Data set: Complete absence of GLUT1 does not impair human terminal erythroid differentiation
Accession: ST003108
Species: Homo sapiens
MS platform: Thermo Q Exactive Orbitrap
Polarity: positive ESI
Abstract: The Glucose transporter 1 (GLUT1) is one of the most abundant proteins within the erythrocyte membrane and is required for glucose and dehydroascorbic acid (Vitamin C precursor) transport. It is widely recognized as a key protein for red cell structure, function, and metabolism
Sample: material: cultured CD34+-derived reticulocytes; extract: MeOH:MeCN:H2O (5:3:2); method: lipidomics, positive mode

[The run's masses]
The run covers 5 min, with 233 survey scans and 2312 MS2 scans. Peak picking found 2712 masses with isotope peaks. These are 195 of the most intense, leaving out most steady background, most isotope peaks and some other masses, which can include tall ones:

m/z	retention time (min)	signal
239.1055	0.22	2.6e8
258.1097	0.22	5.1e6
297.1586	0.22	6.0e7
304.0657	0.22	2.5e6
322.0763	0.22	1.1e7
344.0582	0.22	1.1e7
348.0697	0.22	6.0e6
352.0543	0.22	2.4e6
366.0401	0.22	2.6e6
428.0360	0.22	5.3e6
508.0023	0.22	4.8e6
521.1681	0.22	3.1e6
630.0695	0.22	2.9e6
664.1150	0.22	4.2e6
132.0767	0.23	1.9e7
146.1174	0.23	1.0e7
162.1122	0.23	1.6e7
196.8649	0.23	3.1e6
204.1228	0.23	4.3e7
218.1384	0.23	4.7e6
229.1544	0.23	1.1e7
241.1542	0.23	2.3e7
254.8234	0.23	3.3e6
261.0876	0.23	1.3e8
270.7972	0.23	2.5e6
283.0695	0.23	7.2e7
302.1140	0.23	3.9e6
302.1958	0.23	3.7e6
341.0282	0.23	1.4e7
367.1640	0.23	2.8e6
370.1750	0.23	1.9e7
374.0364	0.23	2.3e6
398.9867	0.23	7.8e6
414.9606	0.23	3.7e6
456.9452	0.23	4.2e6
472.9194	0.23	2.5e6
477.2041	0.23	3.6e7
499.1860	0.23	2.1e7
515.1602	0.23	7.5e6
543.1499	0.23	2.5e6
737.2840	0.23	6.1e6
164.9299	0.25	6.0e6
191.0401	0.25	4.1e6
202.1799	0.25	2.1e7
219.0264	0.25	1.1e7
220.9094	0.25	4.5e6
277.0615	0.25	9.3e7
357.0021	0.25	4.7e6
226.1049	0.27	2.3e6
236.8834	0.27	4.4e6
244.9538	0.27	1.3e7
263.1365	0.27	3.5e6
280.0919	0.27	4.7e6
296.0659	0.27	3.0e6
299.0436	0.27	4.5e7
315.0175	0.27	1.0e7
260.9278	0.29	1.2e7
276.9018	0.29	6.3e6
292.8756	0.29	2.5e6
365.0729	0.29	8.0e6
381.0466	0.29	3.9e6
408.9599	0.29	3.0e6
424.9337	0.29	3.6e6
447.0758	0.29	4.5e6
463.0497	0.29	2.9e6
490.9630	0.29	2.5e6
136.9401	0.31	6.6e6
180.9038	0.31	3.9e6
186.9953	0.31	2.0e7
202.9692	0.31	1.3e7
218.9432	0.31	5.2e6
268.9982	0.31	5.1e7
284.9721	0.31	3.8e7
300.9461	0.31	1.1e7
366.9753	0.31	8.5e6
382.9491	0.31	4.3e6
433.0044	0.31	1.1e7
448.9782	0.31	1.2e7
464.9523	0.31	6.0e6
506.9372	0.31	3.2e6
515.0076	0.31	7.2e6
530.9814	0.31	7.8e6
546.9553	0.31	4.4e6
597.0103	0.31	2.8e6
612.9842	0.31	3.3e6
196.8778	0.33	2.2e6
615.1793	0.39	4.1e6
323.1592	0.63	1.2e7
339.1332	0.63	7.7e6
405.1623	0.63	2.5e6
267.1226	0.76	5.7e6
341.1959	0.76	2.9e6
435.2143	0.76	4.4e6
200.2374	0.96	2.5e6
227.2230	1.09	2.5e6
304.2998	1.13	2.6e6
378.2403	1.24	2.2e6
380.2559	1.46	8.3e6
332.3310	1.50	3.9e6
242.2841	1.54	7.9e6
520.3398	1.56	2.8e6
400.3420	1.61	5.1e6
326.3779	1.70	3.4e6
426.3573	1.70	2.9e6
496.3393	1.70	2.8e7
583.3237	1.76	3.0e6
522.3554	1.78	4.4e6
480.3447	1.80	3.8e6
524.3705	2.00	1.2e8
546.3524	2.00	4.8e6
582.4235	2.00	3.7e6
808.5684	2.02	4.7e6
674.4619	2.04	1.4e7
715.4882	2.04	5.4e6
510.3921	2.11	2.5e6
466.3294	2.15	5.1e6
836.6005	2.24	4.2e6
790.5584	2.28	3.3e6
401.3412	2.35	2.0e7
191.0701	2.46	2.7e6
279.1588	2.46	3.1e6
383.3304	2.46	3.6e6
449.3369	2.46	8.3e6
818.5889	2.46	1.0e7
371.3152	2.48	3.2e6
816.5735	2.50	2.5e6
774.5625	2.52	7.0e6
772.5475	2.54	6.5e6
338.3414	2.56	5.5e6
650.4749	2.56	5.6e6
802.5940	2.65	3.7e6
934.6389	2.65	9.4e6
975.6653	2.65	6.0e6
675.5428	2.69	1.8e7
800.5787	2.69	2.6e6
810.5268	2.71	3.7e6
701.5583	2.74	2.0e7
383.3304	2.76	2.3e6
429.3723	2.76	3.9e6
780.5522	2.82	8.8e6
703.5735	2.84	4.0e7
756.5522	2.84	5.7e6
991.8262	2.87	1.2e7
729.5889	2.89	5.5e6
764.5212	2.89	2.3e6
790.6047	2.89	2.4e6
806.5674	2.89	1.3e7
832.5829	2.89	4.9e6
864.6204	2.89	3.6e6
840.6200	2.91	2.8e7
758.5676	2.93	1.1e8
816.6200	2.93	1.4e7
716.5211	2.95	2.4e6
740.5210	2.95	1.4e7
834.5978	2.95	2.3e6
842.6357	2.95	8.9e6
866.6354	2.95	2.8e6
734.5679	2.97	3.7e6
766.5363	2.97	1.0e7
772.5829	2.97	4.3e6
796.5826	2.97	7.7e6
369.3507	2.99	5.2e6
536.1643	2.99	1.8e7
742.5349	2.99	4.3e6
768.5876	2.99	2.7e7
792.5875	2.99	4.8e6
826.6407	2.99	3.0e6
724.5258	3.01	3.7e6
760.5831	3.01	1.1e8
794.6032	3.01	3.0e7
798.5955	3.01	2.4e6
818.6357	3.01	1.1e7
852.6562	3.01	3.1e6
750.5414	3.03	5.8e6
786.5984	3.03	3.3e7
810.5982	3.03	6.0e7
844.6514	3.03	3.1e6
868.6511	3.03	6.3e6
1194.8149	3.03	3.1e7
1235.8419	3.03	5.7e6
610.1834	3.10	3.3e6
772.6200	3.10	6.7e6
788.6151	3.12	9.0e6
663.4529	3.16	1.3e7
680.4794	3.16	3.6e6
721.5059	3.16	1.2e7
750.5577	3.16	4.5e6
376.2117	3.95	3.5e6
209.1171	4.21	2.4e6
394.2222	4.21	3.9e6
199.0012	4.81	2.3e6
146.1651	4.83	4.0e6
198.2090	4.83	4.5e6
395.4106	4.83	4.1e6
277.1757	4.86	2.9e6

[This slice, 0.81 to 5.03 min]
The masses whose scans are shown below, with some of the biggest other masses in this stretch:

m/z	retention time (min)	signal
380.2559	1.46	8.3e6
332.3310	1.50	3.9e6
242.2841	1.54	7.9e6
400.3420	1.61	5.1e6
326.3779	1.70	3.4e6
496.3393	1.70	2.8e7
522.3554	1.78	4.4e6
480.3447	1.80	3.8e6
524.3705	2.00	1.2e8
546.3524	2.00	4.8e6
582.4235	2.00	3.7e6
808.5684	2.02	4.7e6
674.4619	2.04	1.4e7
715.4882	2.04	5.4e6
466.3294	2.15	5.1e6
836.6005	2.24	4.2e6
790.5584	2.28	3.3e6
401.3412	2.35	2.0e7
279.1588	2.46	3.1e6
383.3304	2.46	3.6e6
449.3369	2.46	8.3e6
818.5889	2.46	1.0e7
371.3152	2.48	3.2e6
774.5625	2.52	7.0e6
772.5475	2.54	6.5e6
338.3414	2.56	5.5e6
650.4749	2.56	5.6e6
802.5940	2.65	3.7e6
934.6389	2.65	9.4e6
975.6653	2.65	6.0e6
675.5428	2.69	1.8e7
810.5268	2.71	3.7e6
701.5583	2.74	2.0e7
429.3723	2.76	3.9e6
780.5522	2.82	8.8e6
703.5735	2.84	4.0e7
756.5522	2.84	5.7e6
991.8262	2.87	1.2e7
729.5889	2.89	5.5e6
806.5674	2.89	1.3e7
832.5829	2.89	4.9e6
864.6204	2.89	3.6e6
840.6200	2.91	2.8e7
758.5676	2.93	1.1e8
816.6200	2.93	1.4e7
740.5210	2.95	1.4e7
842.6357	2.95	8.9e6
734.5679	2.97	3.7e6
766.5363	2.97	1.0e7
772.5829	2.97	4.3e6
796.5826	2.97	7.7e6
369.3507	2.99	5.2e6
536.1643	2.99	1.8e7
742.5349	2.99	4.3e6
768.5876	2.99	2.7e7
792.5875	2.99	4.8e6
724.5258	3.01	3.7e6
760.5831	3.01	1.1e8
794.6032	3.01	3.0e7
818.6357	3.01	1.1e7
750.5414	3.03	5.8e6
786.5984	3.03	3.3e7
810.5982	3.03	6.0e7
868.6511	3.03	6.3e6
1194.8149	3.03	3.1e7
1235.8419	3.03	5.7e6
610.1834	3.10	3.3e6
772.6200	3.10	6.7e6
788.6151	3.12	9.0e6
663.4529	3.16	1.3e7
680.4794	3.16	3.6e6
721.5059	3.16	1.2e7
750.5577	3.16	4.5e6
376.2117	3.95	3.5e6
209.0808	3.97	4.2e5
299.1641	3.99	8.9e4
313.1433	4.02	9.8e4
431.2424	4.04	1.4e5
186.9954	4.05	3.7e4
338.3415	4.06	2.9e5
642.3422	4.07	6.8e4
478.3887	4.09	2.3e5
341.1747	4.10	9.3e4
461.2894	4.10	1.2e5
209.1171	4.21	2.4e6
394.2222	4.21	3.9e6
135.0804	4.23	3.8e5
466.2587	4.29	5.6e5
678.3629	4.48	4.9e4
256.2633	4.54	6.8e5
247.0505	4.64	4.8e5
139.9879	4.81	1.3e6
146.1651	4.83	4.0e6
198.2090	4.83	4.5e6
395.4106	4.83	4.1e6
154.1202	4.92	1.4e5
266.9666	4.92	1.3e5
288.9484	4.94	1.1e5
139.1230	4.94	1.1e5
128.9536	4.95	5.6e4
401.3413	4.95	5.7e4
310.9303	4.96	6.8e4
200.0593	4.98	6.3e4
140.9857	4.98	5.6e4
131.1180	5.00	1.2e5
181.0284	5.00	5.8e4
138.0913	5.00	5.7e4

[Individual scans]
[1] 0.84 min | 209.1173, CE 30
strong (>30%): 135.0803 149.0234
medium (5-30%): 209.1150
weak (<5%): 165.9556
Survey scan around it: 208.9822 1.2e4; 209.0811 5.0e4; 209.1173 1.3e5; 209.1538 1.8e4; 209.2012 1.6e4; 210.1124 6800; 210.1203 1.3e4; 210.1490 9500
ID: Composition C12H17O3+; not identified further. Possibly formed in the source.
Peak formulas, by exact mass:
- 135.0803 C9H11O+ (C3H6O2 lost)

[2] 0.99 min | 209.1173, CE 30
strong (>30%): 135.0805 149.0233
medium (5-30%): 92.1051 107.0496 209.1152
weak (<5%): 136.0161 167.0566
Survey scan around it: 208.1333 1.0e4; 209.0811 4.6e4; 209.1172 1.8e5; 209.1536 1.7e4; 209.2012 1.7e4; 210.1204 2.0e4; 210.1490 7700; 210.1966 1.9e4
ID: Composition C12H17O3+; not identified further. Possibly formed in the source.
Peak formulas, by exact mass:
- 107.0496 C7H7O+
- 135.0805 C9H11O+ (C3H6O2 lost)

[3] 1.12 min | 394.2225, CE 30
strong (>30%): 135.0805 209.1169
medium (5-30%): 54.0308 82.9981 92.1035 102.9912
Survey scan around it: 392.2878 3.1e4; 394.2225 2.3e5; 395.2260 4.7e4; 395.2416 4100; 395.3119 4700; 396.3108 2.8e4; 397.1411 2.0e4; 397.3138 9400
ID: [M+NH4]+ of C21H28O6: Bisphenol A bis(2,3-dihydroxypropyl) ether, CC(C)(c1ccc(OCC(O)CO)cc1)c1ccc(OCC(O)CO)cc1. Class: Benzene and substituted derivatives.
Peak formulas, by exact mass:
- 135.0805 C9H11O+
- 209.1169 C12H17O3+ (*C(C)(C)c1ccc(OCC(O)CO)cc1)
Ranked candidates for C21H28O6 [M+NH4]+:
- Bisphenol A bis(2,3-dihydroxypropyl) ether, CC(C)(c1ccc(OCC(O)CO)cc1)c1ccc(OCC(O)CO)cc1 0.93
- something else 0.07

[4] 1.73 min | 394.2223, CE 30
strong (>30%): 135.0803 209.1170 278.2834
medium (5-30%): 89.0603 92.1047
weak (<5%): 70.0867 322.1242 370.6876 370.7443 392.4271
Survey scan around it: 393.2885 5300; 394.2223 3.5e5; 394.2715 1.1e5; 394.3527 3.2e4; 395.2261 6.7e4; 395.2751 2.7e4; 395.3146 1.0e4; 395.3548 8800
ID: [M+NH4]+ of C21H28O6, probably Bisphenol A bis(2,3-dihydroxypropyl) ether, CC(C)(c1ccc(OCC(O)CO)cc1)c1ccc(OCC(O)CO)cc1. Class: Benzene and substituted derivatives. A better scan would help confirm this.
Peak formulas, by exact mass:
- 135.0803 C9H11O+
- 209.1170 C12H17O3+ (*C(C)(C)c1ccc(OCC(O)CO)cc1)
Ranked candidates for C21H28O6 [M+NH4]+:
- Bisphenol A bis(2,3-dihydroxypropyl) ether, CC(C)(c1ccc(OCC(O)CO)cc1)c1ccc(OCC(O)CO)cc1 0.85
- something else 0.15

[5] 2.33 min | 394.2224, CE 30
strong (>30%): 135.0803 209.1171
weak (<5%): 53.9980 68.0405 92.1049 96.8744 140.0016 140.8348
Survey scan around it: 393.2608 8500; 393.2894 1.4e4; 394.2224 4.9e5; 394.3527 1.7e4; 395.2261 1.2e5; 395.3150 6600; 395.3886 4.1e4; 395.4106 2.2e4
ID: [M+NH4]+ of C21H28O6: Bisphenol A bis(2,3-dihydroxypropyl) ether, CC(C)(c1ccc(OCC(O)CO)cc1)c1ccc(OCC(O)CO)cc1. Class: Benzene and substituted derivatives.
Peak formulas, by exact mass:
- 135.0803 C9H11O+
- 209.1171 C12H17O3+ (*C(C)(C)c1ccc(OCC(O)CO)cc1)
Ranked candidates for C21H28O6 [M+NH4]+:
- Bisphenol A bis(2,3-dihydroxypropyl) ether, CC(C)(c1ccc(OCC(O)CO)cc1)c1ccc(OCC(O)CO)cc1 0.93
- something else 0.07

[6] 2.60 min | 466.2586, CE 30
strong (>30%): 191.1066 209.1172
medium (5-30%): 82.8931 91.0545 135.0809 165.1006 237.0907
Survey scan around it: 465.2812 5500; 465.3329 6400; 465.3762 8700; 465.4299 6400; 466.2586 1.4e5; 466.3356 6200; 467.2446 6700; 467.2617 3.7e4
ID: C28H36NO5+; most likely C28H32O5 as [M+NH4]+. No structure assigned. Class: Benzene and substituted derivatives.
Peak formulas, by exact mass:
- 91.0545 C7H7+
- 135.0809 C9H11O+
- 191.1066 C12H15O2+
- 209.1172 C12H17O3+
- 237.0907 C16H13O2+
Ranked candidates for C28H32O5 [M+NH4]+:
- CC(C)(c1ccc(OCC(O)COCc2ccccc2)cc1)c1ccc(OCC2CO2)cc1 (in silico) 0.19
- something else 0.81

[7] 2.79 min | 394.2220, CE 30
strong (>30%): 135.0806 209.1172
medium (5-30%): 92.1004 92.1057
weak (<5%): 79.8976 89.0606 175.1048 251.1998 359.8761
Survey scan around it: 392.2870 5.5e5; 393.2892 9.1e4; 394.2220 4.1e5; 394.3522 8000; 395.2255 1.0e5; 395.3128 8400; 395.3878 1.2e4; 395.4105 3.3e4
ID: [M+NH4]+ of C21H28O6: Bisphenol A bis(2,3-dihydroxypropyl) ether, CC(C)(c1ccc(OCC(O)CO)cc1)c1ccc(OCC(O)CO)cc1. Class: Benzene and substituted derivatives.
Peak formulas, by exact mass:
- 135.0806 C9H11O+
- 209.1172 C12H17O3+ (*C(C)(C)c1ccc(OCC(O)CO)cc1)
Ranked candidates for C21H28O6 [M+NH4]+:
- Bisphenol A bis(2,3-dihydroxypropyl) ether, CC(C)(c1ccc(OCC(O)CO)cc1)c1ccc(OCC(O)CO)cc1 0.92
- something else 0.08

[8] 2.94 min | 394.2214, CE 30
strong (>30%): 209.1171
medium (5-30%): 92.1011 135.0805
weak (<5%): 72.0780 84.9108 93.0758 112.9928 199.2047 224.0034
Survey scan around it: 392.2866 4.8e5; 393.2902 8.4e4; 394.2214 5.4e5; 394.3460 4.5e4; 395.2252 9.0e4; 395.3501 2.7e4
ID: [M+NH4]+ of C21H28O6: Bisphenol A bis(2,3-dihydroxypropyl) ether, CC(C)(c1ccc(OCC(O)CO)cc1)c1ccc(OCC(O)CO)cc1. Class: Benzene and substituted derivatives.
Peak formulas, by exact mass:
- 135.0805 C9H11O+
- 209.1171 C12H17O3+ (*C(C)(C)c1ccc(OCC(O)CO)cc1)
Ranked candidates for C21H28O6 [M+NH4]+:
- Bisphenol A bis(2,3-dihydroxypropyl) ether, CC(C)(c1ccc(OCC(O)CO)cc1)c1ccc(OCC(O)CO)cc1 0.93
- something else 0.07

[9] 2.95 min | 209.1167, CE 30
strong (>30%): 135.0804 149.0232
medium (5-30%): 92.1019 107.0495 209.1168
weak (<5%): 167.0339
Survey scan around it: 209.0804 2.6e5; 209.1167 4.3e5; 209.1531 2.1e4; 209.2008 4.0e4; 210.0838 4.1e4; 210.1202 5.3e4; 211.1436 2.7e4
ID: This mass peaks at the same time as that of scan 3, whose fragments include this mass, so it may be a piece formed before the scan. Without that clue: Composition C12H17O3+; not identified further. Possibly formed in the source.
Peak formulas, by exact mass:
- 107.0495 C7H7O+
- 135.0804 C9H11O+ (C3H6O2 lost)
- 209.1168 C12H17O3+ (precursor)

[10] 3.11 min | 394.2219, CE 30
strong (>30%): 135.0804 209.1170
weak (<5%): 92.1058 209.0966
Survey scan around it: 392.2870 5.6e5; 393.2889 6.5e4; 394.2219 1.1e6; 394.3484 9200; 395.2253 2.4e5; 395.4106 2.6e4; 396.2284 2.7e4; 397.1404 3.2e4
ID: [M+NH4]+ of C21H28O6: Bisphenol A bis(2,3-dihydroxypropyl) ether, CC(C)(c1ccc(OCC(O)CO)cc1)c1ccc(OCC(O)CO)cc1. Class: Benzene and substituted derivatives.
Peak formulas, by exact mass:
- 135.0804 C9H11O+
- 209.1170 C12H17O3+ (*C(C)(C)c1ccc(OCC(O)CO)cc1)
Ranked candidates for C21H28O6 [M+NH4]+:
- Bisphenol A bis(2,3-dihydroxypropyl) ether, CC(C)(c1ccc(OCC(O)CO)cc1)c1ccc(OCC(O)CO)cc1 0.93
- something else 0.07

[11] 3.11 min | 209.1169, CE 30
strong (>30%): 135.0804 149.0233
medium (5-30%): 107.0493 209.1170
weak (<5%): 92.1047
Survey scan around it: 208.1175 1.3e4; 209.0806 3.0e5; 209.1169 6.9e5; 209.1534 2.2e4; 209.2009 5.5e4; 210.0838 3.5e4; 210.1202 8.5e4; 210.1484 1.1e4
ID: This mass peaks at the same time as that of scan 3, which has this ion among its fragments, so it may be a piece broken off in the ion source. From this scan alone: Composition C12H17O3+; not identified further. Possibly formed in the source.
Peak formulas, by exact mass:
- 107.0493 C7H7O+
- 135.0804 C9H11O+ (C3H6O2 lost)
- 209.1170 C12H17O3+ (precursor)

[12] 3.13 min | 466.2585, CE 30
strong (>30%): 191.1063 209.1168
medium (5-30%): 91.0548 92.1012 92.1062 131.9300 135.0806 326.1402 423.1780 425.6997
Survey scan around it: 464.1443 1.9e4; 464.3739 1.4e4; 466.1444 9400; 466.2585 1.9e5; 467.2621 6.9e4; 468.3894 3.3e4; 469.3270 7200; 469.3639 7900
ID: C28H36NO5+; most likely C28H32O5 as [M+NH4]+. No structure assigned. Class: Benzene and substituted derivatives.
Peak formulas, by exact mass:
- 91.0548 C7H7+
- 135.0806 C9H11O+
- 191.1063 C12H15O2+
- 209.1168 C12H17O3+
- 326.1402 C19H20NO4+
Ranked candidates for C28H32O5 [M+NH4]+:
- CC(C)(c1ccc(OCC(O)COCc2ccccc2)cc1)c1ccc(OCC2CO2)cc1 (in silico) 0.19
- something else 0.81

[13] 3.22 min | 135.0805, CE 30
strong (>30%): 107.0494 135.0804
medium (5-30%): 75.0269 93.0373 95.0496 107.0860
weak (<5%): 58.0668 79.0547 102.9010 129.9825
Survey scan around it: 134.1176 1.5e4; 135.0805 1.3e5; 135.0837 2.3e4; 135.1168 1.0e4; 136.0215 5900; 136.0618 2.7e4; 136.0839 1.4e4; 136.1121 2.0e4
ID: This mass peaks at the same time as that of scan 3, which has this ion among its fragments, so it may be a piece broken off in the ion source. Going by this scan only: Composition C9H11O+; not identified further. Class: Phenol ethers.
Peak formulas, by exact mass:
- 79.0547 C6H7+ (C3H4O lost)
- 95.0496 C6H7O+ (C3H4 lost)
- 107.0494 C7H7O+ (C2H4 lost)
- 107.0860 C8H11+ (CO lost)
- 135.0804 C9H11O+ (precursor)

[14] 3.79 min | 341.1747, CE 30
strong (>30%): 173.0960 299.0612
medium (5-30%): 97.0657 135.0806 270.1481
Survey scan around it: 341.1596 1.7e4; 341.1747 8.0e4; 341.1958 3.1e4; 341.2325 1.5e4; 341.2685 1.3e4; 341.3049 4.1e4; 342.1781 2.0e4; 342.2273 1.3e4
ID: [M+H]+ of C21H24O4, probably Bisphenol A diglycidyl ether, CC(C)(c1ccc(OCC2CO2)cc1)c1ccc(OCC2CO2)cc1. The spectrum may be mixed.
Peak formulas, by exact mass:
- 97.0657 C6H9O+
- 135.0806 C9H11O+
- 173.0960 C12H13O+
Ranked candidates:
- Bisphenol A diglycidyl ether, CC(C)(c1ccc(OCC2CO2)cc1)c1ccc(OCC2CO2)cc1 as [M+H]+ 0.82
- Bisphenol A (2,3-dihydroxypropyl) glycidyl ether, CC(C)(c1ccc(OCC(O)CO)cc1)c1ccc(OCC2CO2)cc1 as [M+H-H2O]+ 0.03
- something else 0.15

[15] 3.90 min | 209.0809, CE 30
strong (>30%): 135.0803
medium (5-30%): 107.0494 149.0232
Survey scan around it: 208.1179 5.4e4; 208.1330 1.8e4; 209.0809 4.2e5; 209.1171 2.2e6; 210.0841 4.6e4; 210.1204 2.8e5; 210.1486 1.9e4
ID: C11H13O4+; most likely C11H12O4 as [M+H]+. No structure assigned. The spectrum may be mixed.
Peak formulas, by exact mass:
- 107.0494 C7H7O+
- 135.0803 C9H11O+ (C2H2O3 lost)
- 149.0232 C8H5O3+ (C3H8O lost)

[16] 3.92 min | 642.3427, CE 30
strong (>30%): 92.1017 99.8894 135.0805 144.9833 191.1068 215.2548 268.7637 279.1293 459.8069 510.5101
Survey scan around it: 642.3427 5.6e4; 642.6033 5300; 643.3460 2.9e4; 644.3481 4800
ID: Best ion formula, uncertain: C39H48NO7+. Some main peaks are unassigned, so the spectrum may be mixed.

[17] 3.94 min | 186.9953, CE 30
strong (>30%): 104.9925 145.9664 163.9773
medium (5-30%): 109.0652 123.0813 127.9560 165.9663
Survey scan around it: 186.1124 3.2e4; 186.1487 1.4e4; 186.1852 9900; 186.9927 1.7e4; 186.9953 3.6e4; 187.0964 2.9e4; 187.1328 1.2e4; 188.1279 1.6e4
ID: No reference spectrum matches. No formula scored well. The spectrum may be mixed.

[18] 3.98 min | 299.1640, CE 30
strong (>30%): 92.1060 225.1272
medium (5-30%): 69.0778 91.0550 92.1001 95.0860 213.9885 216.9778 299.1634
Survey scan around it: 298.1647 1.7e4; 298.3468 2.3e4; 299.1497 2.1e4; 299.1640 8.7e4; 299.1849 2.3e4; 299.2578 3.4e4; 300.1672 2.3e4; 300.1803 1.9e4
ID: Best ion formula, uncertain: C19H23O3+. The spectrum may be mixed.
Peak formulas, by exact mass:
- 91.0550 C7H7+
- 95.0860 C7H11+
- 225.1272 C16H17O+ (C3H6O2 lost)
- 299.1634 C19H23O3+ (precursor)

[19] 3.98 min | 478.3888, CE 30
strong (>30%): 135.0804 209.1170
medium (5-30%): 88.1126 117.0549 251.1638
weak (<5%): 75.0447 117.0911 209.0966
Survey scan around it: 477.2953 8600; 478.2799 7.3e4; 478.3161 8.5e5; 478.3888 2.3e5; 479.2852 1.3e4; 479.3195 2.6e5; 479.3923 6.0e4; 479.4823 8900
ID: Best ion formula, uncertain: C29H52NO4+. The spectrum may be mixed.
Peak formulas, by exact mass:
- 88.1126 C5H14N+
- 117.0549 C5H9O3+
- 117.0911 C6H13O2+
- 135.0804 C9H11O+
- 209.1170 C12H17O3+

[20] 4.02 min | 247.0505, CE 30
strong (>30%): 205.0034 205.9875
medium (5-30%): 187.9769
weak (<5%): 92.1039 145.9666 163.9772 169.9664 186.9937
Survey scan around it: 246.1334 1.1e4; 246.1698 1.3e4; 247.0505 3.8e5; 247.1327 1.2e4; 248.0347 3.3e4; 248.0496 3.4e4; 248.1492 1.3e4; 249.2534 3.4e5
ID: Reads as inorganic or metal-containing ion.

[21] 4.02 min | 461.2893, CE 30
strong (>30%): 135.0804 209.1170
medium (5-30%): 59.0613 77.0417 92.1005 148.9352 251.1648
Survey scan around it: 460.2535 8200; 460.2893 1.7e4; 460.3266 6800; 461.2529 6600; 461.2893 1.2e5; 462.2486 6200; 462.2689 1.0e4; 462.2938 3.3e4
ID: Tentatively CC(C)OCC(O)COc1ccc(C(C)(C)c2ccc(OCC(O)COC(C)C)cc2)cc1 (C27H40O6, [M+H]+). Class: Benzene and substituted derivatives.
Peak formulas, by exact mass:
- 135.0804 C9H11O+
- 209.1170 C12H17O3+
- 251.1648 C15H23O3+
Ranked candidates for C27H40O6 [M+H]+:
- CC(C)OCC(O)COc1ccc(C(C)(C)c2ccc(OCC(O)COC(C)C)cc2)cc1 0.60
- something else 0.40

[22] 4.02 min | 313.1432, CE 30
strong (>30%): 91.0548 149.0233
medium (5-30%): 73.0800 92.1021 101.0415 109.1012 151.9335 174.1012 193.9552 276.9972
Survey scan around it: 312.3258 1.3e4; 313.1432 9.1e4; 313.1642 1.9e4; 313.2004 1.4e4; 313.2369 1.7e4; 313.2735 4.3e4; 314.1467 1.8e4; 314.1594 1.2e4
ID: [M+H]+ of C19H20O4; probably Benzyl butyl phthalate, CCCCOC(=O)c1ccccc1C(=O)OCc1ccccc1 or a near isomer. Class: Benzene and substituted derivatives. The spectrum may be mixed.
Peak formulas, by exact mass:
- 91.0548 C7H7+
- 109.1012 C8H13+
- 149.0233 C8H5O3+
Ranked candidates for C19H20O4 [M+H]+:
- Benzyl butyl phthalate, CCCCOC(=O)c1ccccc1C(=O)OCc1ccccc1 0.47
- something else 0.53

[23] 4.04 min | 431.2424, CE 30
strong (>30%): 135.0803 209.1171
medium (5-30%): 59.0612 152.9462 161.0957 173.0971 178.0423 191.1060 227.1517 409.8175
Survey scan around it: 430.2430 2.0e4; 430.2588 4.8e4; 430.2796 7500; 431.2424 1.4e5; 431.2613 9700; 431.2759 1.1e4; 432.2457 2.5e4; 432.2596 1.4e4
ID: Best ion formula, uncertain: C25H35O6+. Another ion of the same compound would help confirm this.
Peak formulas, by exact mass:
- 135.0803 C9H11O+
- 161.0957 C11H13O+
- 173.0971 C12H13O+
- 209.1171 C12H17O3+

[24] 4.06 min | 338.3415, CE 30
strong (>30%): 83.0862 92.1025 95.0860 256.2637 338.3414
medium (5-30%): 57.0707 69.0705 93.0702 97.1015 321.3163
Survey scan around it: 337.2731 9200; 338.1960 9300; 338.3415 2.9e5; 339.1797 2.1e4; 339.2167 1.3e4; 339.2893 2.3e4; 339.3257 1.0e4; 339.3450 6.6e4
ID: C22H44NO+; most likely C22H43NO as [M+H]+. No structure assigned.
Peak formulas, by exact mass:
- 57.0707 C4H9+
- 69.0705 C5H9+
- 83.0862 C6H11+
- 93.0702 C7H9+
- 95.0860 C7H11+
- 97.1015 C7H13+
- 256.2637 C16H34NO+ (C6H10 lost)
- 321.3163 C22H41O+ (NH3 lost)
- 338.3414 C22H44NO+ (precursor)
Ranked candidates for C22H43NO [M+H]+:
- N-cyclohexylhexadecanamide, CCCCCCCCCCCCCCCC(=O)NC1CCCCC1 0.11
- something else 0.89

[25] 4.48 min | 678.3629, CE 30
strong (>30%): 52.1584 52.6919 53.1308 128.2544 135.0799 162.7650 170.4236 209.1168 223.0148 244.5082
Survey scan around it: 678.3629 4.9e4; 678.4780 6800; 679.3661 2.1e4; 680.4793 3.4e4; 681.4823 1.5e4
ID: Composition C39H52NO9+; not identified further. A better scan would help confirm this. Some main peaks are unassigned, so the spectrum may be mixed.

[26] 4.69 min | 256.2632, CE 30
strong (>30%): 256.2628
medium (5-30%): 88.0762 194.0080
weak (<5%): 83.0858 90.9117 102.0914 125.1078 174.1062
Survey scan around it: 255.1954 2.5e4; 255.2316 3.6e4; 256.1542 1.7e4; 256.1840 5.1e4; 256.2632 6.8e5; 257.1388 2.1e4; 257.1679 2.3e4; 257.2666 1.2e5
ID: Composition C16H34NO+; not identified further.
Peak formulas, by exact mass:
- 83.0858 C6H11+
- 88.0762 C4H10NO+
- 102.0914 C5H12NO+
- 256.2628 C16H34NO+ (precursor)
Ranked candidates for C16H33NO [M+H]+:
- Palmitamide, CCCCCCCCCCCCCCCC(N)=O 0.17
- something else 0.83

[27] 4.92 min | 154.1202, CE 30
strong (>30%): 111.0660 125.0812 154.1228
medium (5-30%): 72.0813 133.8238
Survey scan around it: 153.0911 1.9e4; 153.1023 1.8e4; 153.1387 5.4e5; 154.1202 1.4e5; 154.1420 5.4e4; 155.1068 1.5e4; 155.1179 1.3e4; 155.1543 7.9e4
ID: Best ion formula, uncertain: C7H17NNaO+.
Peak formulas, by exact mass:
- 72.0813 C4H10N+ (C3H7NaO lost)

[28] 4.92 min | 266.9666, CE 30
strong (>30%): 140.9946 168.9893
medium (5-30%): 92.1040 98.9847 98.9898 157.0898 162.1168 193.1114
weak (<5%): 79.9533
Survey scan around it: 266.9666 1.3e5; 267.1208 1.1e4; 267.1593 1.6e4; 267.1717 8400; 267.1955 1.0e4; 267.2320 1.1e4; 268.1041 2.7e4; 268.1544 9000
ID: [M+H]+ of C3H8O10P2; a weak lead is 2,3-Bisphosphoglyceric acid, O=C(O)C(COP(=O)(O)O)OP(=O)(O)O or something close to it. Class: Organic phosphonic acids and derivatives.
Peak formulas, by exact mass:
- 98.9847 H4O4P+
- 140.9946 C2H6O5P+
- 168.9893 C3H6O6P+ (H3PO4 lost)
Ranked candidates for C3H8O10P2 [M+H]+:
- 2,3-Bisphosphoglyceric acid, O=C(O)C(COP(=O)(O)O)OP(=O)(O)O 0.38
- 1,3-Bisphosphoglyceric acid, O=C(OP(=O)(O)O)C(O)COP(=O)(O)O 0.09
- (1,2-dihydroxy-3-oxo-3-phosphonooxypropyl)phosphonic acid, O=C(OP(=O)(O)O)C(O)C(O)P(=O)(O)O 0.03
- something else 0.50

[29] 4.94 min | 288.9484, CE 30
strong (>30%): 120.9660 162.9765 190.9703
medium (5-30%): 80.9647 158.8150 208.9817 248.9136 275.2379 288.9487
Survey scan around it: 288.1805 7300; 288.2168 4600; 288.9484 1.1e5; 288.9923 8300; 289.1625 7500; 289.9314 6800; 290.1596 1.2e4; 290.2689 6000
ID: Composition C3H8NaO10P2+; not identified further. A better scan would help confirm this.

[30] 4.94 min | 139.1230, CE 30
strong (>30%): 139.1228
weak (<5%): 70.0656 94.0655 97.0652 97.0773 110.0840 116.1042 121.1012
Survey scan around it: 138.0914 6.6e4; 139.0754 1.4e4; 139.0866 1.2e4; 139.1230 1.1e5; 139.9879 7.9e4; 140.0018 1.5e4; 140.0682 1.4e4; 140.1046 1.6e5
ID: Best ion formula, uncertain: C8H15N2+.
Peak formulas, by exact mass:
- 70.0656 C4H8N+ (C4H7N lost)
- 94.0655 C6H8N+ (C2H7N lost)
- 97.0773 C5H9N2+ (C3H6 lost)
- 139.1228 C8H15N2+ (precursor)
Ranked candidates for C8H14N2 [M+H]+:
- 3-[(Z)-but-1-enyl]iminobut-1-en-2-amine, C=C(N)C(C)=NC=CCC 0.13
- 2,4-dimethyl-2-propylimidazole, CCCC1(C)N=CC(C)=N1 0.04
- something else 0.83

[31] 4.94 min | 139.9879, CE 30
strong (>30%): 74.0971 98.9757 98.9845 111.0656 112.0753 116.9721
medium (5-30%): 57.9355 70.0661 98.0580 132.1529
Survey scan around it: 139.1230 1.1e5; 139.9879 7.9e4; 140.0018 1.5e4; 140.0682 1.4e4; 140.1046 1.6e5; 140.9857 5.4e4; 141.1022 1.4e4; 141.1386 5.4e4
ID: Reads as inorganic or metal-containing ion. A better scan would help confirm this. The spectrum may be mixed.

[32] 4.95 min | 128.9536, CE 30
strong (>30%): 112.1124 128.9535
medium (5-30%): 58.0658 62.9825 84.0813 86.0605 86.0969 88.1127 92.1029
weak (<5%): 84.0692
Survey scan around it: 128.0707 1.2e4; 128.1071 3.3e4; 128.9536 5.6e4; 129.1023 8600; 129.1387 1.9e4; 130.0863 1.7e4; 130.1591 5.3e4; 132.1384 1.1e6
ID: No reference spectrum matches. No formula scored well.

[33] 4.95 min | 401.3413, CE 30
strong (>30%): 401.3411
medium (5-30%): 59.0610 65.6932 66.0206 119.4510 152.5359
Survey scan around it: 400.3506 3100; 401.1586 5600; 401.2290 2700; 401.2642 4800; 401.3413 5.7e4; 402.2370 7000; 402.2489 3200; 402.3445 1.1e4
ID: Best ion formula, uncertain: C27H45O2+. A better scan would help confirm this. Some main peaks are unassigned, so the spectrum may be mixed.

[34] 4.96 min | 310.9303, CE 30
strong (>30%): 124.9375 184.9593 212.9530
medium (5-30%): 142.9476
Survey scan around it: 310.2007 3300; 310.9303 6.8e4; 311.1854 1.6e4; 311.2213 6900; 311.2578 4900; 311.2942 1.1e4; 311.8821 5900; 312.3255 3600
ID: Reads as inorganic or metal-containing ion.

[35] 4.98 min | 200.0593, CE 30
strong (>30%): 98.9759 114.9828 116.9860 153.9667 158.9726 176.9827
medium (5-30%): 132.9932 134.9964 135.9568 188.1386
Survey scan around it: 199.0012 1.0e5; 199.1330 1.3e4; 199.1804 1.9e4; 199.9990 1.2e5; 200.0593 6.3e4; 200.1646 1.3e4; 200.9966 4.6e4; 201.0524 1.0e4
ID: Probably not a sample metabolite as such: calcium adduct ion, CaC8H13N2Na+. The spectrum may be mixed.

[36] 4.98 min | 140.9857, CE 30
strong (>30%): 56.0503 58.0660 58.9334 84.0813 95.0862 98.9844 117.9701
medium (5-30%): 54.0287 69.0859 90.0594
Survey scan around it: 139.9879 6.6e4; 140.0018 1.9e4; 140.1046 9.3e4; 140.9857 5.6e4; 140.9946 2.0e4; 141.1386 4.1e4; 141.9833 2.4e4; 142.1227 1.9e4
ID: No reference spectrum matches. No formula scored well. The spectrum may be mixed.

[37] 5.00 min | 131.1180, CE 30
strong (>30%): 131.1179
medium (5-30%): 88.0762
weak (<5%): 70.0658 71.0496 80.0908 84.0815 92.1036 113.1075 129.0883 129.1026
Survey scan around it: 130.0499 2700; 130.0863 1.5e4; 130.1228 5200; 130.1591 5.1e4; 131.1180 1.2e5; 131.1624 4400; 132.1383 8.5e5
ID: [M+H]+ of C6H14N2O; a weak lead is 1-Piperazineethanol, OCCN1CCNCC1 or something close to it.
Peak formulas, by exact mass:
- 70.0658 C4H8N+ (C2H7NO lost)
- 71.0496 C4H7O+ (C2H8N2 lost)
- 84.0815 C5H10N+ (CH5NO lost)
- 88.0762 C4H10NO+ (C2H5N lost)
- 113.1075 C6H13N2+ (H2O lost)
- 131.1179 C6H15N2O+ (precursor)
Ranked candidates for C6H14N2O [M+H]+:
- 1-Piperazineethanol, OCCN1CCNCC1 0.30
- 2-[2-(ethylideneamino)ethylamino]ethanol, CC=NCCNCCO 0.04
- something else 0.66

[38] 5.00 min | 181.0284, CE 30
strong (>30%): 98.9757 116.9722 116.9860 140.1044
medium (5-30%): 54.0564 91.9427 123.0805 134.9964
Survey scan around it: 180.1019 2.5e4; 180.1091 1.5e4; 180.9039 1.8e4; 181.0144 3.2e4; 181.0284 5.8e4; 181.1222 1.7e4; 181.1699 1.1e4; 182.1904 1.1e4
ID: Probably not a sample metabolite as such: calcium adduct ion, CaC6H9N2O2+. The spectrum may be mixed.

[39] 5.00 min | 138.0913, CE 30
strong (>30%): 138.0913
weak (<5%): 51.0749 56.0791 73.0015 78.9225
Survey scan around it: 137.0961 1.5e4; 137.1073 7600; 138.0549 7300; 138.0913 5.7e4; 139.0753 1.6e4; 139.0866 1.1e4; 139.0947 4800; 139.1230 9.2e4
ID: Best ion formula, uncertain: C8H12NO+.

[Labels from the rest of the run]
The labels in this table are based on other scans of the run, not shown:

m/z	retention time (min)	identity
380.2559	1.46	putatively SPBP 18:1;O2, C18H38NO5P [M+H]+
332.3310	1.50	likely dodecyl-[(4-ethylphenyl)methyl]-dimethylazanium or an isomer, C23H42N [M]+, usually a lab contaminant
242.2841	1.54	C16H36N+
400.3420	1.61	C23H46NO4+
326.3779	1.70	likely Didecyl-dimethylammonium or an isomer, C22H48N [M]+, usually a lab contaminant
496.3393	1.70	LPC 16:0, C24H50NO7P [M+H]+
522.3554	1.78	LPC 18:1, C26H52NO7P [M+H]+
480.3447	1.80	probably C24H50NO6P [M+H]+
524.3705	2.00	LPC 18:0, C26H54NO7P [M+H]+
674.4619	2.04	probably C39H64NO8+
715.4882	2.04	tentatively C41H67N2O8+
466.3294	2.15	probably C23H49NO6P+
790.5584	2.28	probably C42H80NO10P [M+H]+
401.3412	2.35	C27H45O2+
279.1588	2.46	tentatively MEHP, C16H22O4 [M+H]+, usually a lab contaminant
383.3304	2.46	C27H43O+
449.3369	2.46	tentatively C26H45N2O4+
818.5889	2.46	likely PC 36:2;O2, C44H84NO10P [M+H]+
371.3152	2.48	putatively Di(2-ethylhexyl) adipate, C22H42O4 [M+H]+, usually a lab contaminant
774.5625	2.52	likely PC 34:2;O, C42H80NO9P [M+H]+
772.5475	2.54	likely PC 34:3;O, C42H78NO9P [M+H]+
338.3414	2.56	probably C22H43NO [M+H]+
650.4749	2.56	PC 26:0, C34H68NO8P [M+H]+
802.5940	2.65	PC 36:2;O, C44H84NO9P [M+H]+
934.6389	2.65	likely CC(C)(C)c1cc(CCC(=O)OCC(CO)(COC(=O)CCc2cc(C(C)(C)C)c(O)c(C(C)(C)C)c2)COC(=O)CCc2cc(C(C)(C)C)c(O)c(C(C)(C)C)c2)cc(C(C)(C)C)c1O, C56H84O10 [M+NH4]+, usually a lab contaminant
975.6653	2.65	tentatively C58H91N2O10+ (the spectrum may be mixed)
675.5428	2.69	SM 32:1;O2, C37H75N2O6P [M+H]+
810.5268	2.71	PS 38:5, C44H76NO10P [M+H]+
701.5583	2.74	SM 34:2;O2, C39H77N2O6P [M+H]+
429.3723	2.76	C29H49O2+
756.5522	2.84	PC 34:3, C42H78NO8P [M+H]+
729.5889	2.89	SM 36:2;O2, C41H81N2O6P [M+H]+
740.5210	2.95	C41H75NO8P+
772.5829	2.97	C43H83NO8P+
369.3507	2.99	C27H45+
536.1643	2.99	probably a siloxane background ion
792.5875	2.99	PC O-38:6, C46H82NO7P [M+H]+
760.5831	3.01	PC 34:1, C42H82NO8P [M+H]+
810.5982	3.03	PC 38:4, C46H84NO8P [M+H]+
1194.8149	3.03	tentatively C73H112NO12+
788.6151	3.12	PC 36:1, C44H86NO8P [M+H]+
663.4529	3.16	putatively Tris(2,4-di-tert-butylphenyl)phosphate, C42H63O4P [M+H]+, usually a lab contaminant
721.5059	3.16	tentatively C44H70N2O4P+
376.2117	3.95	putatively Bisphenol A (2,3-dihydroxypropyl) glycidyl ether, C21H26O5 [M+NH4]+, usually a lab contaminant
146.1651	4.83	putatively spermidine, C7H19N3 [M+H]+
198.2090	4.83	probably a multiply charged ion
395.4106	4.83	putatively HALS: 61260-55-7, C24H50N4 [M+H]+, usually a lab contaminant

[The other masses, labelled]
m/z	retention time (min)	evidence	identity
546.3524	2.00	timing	probably [M+Na]+ of the molecule that gives 524.3705 (LPC 18:0)
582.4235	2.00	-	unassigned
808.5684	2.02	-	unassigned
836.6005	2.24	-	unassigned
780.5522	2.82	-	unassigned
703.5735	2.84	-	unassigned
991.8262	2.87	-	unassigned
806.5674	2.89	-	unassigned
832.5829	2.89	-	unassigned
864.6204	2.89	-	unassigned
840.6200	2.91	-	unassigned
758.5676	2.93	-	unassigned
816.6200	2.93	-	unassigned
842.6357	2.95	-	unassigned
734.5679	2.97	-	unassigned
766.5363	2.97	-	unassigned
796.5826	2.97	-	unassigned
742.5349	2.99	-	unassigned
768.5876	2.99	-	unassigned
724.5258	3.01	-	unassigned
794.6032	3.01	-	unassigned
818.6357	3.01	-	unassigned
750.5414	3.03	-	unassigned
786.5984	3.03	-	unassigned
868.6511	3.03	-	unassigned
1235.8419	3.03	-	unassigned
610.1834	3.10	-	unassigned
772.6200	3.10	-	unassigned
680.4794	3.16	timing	probably [M+NH4]+ of the molecule that gives 663.4529 (putatively Tris(2,4-di-tert-butylphenyl)phosphate), usually a lab contaminant
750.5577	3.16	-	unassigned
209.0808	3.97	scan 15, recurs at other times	probably C11H12O4 [M+H]+ (the spectrum may be mixed) (perhaps background, or a peak's tail)
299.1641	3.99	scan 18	tentatively C19H23O3+ (the spectrum may be mixed)
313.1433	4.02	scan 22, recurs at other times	likely Benzyl butyl phthalate or an isomer, C19H20O4 [M+H]+ (the spectrum may be mixed), usually a lab contaminant (perhaps background, or a peak's tail)
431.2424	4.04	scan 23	tentatively C25H35O6+
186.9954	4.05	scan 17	unassigned
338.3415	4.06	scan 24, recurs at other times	probably C22H43NO [M+H]+ (perhaps background, or a peak's tail)
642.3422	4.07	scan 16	tentatively C39H48NO7+ (the spectrum may be mixed)
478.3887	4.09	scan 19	tentatively C29H52NO4+ (the spectrum may be mixed)
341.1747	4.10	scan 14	likely Bisphenol A diglycidyl ether, C21H24O4 [M+H]+ (the spectrum may be mixed), usually a lab contaminant
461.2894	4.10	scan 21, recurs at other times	tentatively CC(C)OCC(O)COc1ccc(C(C)(C)c2ccc(OCC(O)COC(C)C)cc2)cc1, C27H40O6 [M+H]+, usually a lab contaminant (perhaps background, or a peak's tail)
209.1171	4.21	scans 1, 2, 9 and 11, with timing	C12H17O3+, probably an in-source fragment of the molecule that gives 394.2222 (Bisphenol A bis(2,3-dihydroxypropyl) ether), usually a lab contaminant
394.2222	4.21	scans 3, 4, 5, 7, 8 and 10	Bisphenol A bis(2,3-dihydroxypropyl) ether, C21H28O6 [M+NH4]+, usually a lab contaminant
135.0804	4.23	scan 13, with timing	C9H11O+, probably an in-source fragment of the molecule that gives 394.2222 (Bisphenol A bis(2,3-dihydroxypropyl) ether), usually a lab contaminant
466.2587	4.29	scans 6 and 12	probably C28H32O5 [M+NH4]+
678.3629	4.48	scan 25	probably C39H52NO9+ (the spectrum may be mixed)
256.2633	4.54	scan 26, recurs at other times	C16H34NO+ (perhaps background, or a peak's tail)
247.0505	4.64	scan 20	probably an inorganic or metal-containing ion
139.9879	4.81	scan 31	probably an inorganic or metal-containing ion
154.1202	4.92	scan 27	tentatively C7H17NNaO+
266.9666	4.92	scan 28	tentatively 2,3-Bisphosphoglyceric acid or an isomer, C3H8O10P2 [M+H]+
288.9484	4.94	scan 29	probably C3H8NaO10P2+
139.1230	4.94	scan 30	tentatively C8H15N2+
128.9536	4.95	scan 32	unassigned
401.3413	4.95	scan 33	tentatively C27H45O2+ (the spectrum may be mixed)
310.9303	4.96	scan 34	probably an inorganic or metal-containing ion
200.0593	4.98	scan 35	probably a calcium adduct ion
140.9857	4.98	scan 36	unassigned
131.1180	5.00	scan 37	tentatively 1-Piperazineethanol or an isomer, C6H14N2O [M+H]+, usually a lab contaminant
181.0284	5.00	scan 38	probably a calcium adduct ion
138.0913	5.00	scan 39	tentatively C8H12NO+

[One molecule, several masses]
- At 2.00 min, 2 masses probably come from one molecule, LPC 18:0 (C26H54NO7P): 524.3705 [M+H]+ and 546.3524 [M+Na]+.
- At 3.16 min, 2 masses probably come from one molecule, putatively Tris(2,4-di-tert-butylphenyl)phosphate (C42H63O4P), usually a lab contaminant: 663.4529 [M+H]+ and 680.4794 [M+NH4]+.
- At 4.21 min, 3 masses probably come from one molecule, Bisphenol A bis(2,3-dihydroxypropyl) ether (C21H28O6), usually a lab contaminant: 394.2222 [M+NH4]+, 135.0804 fragment and 209.1171 fragment.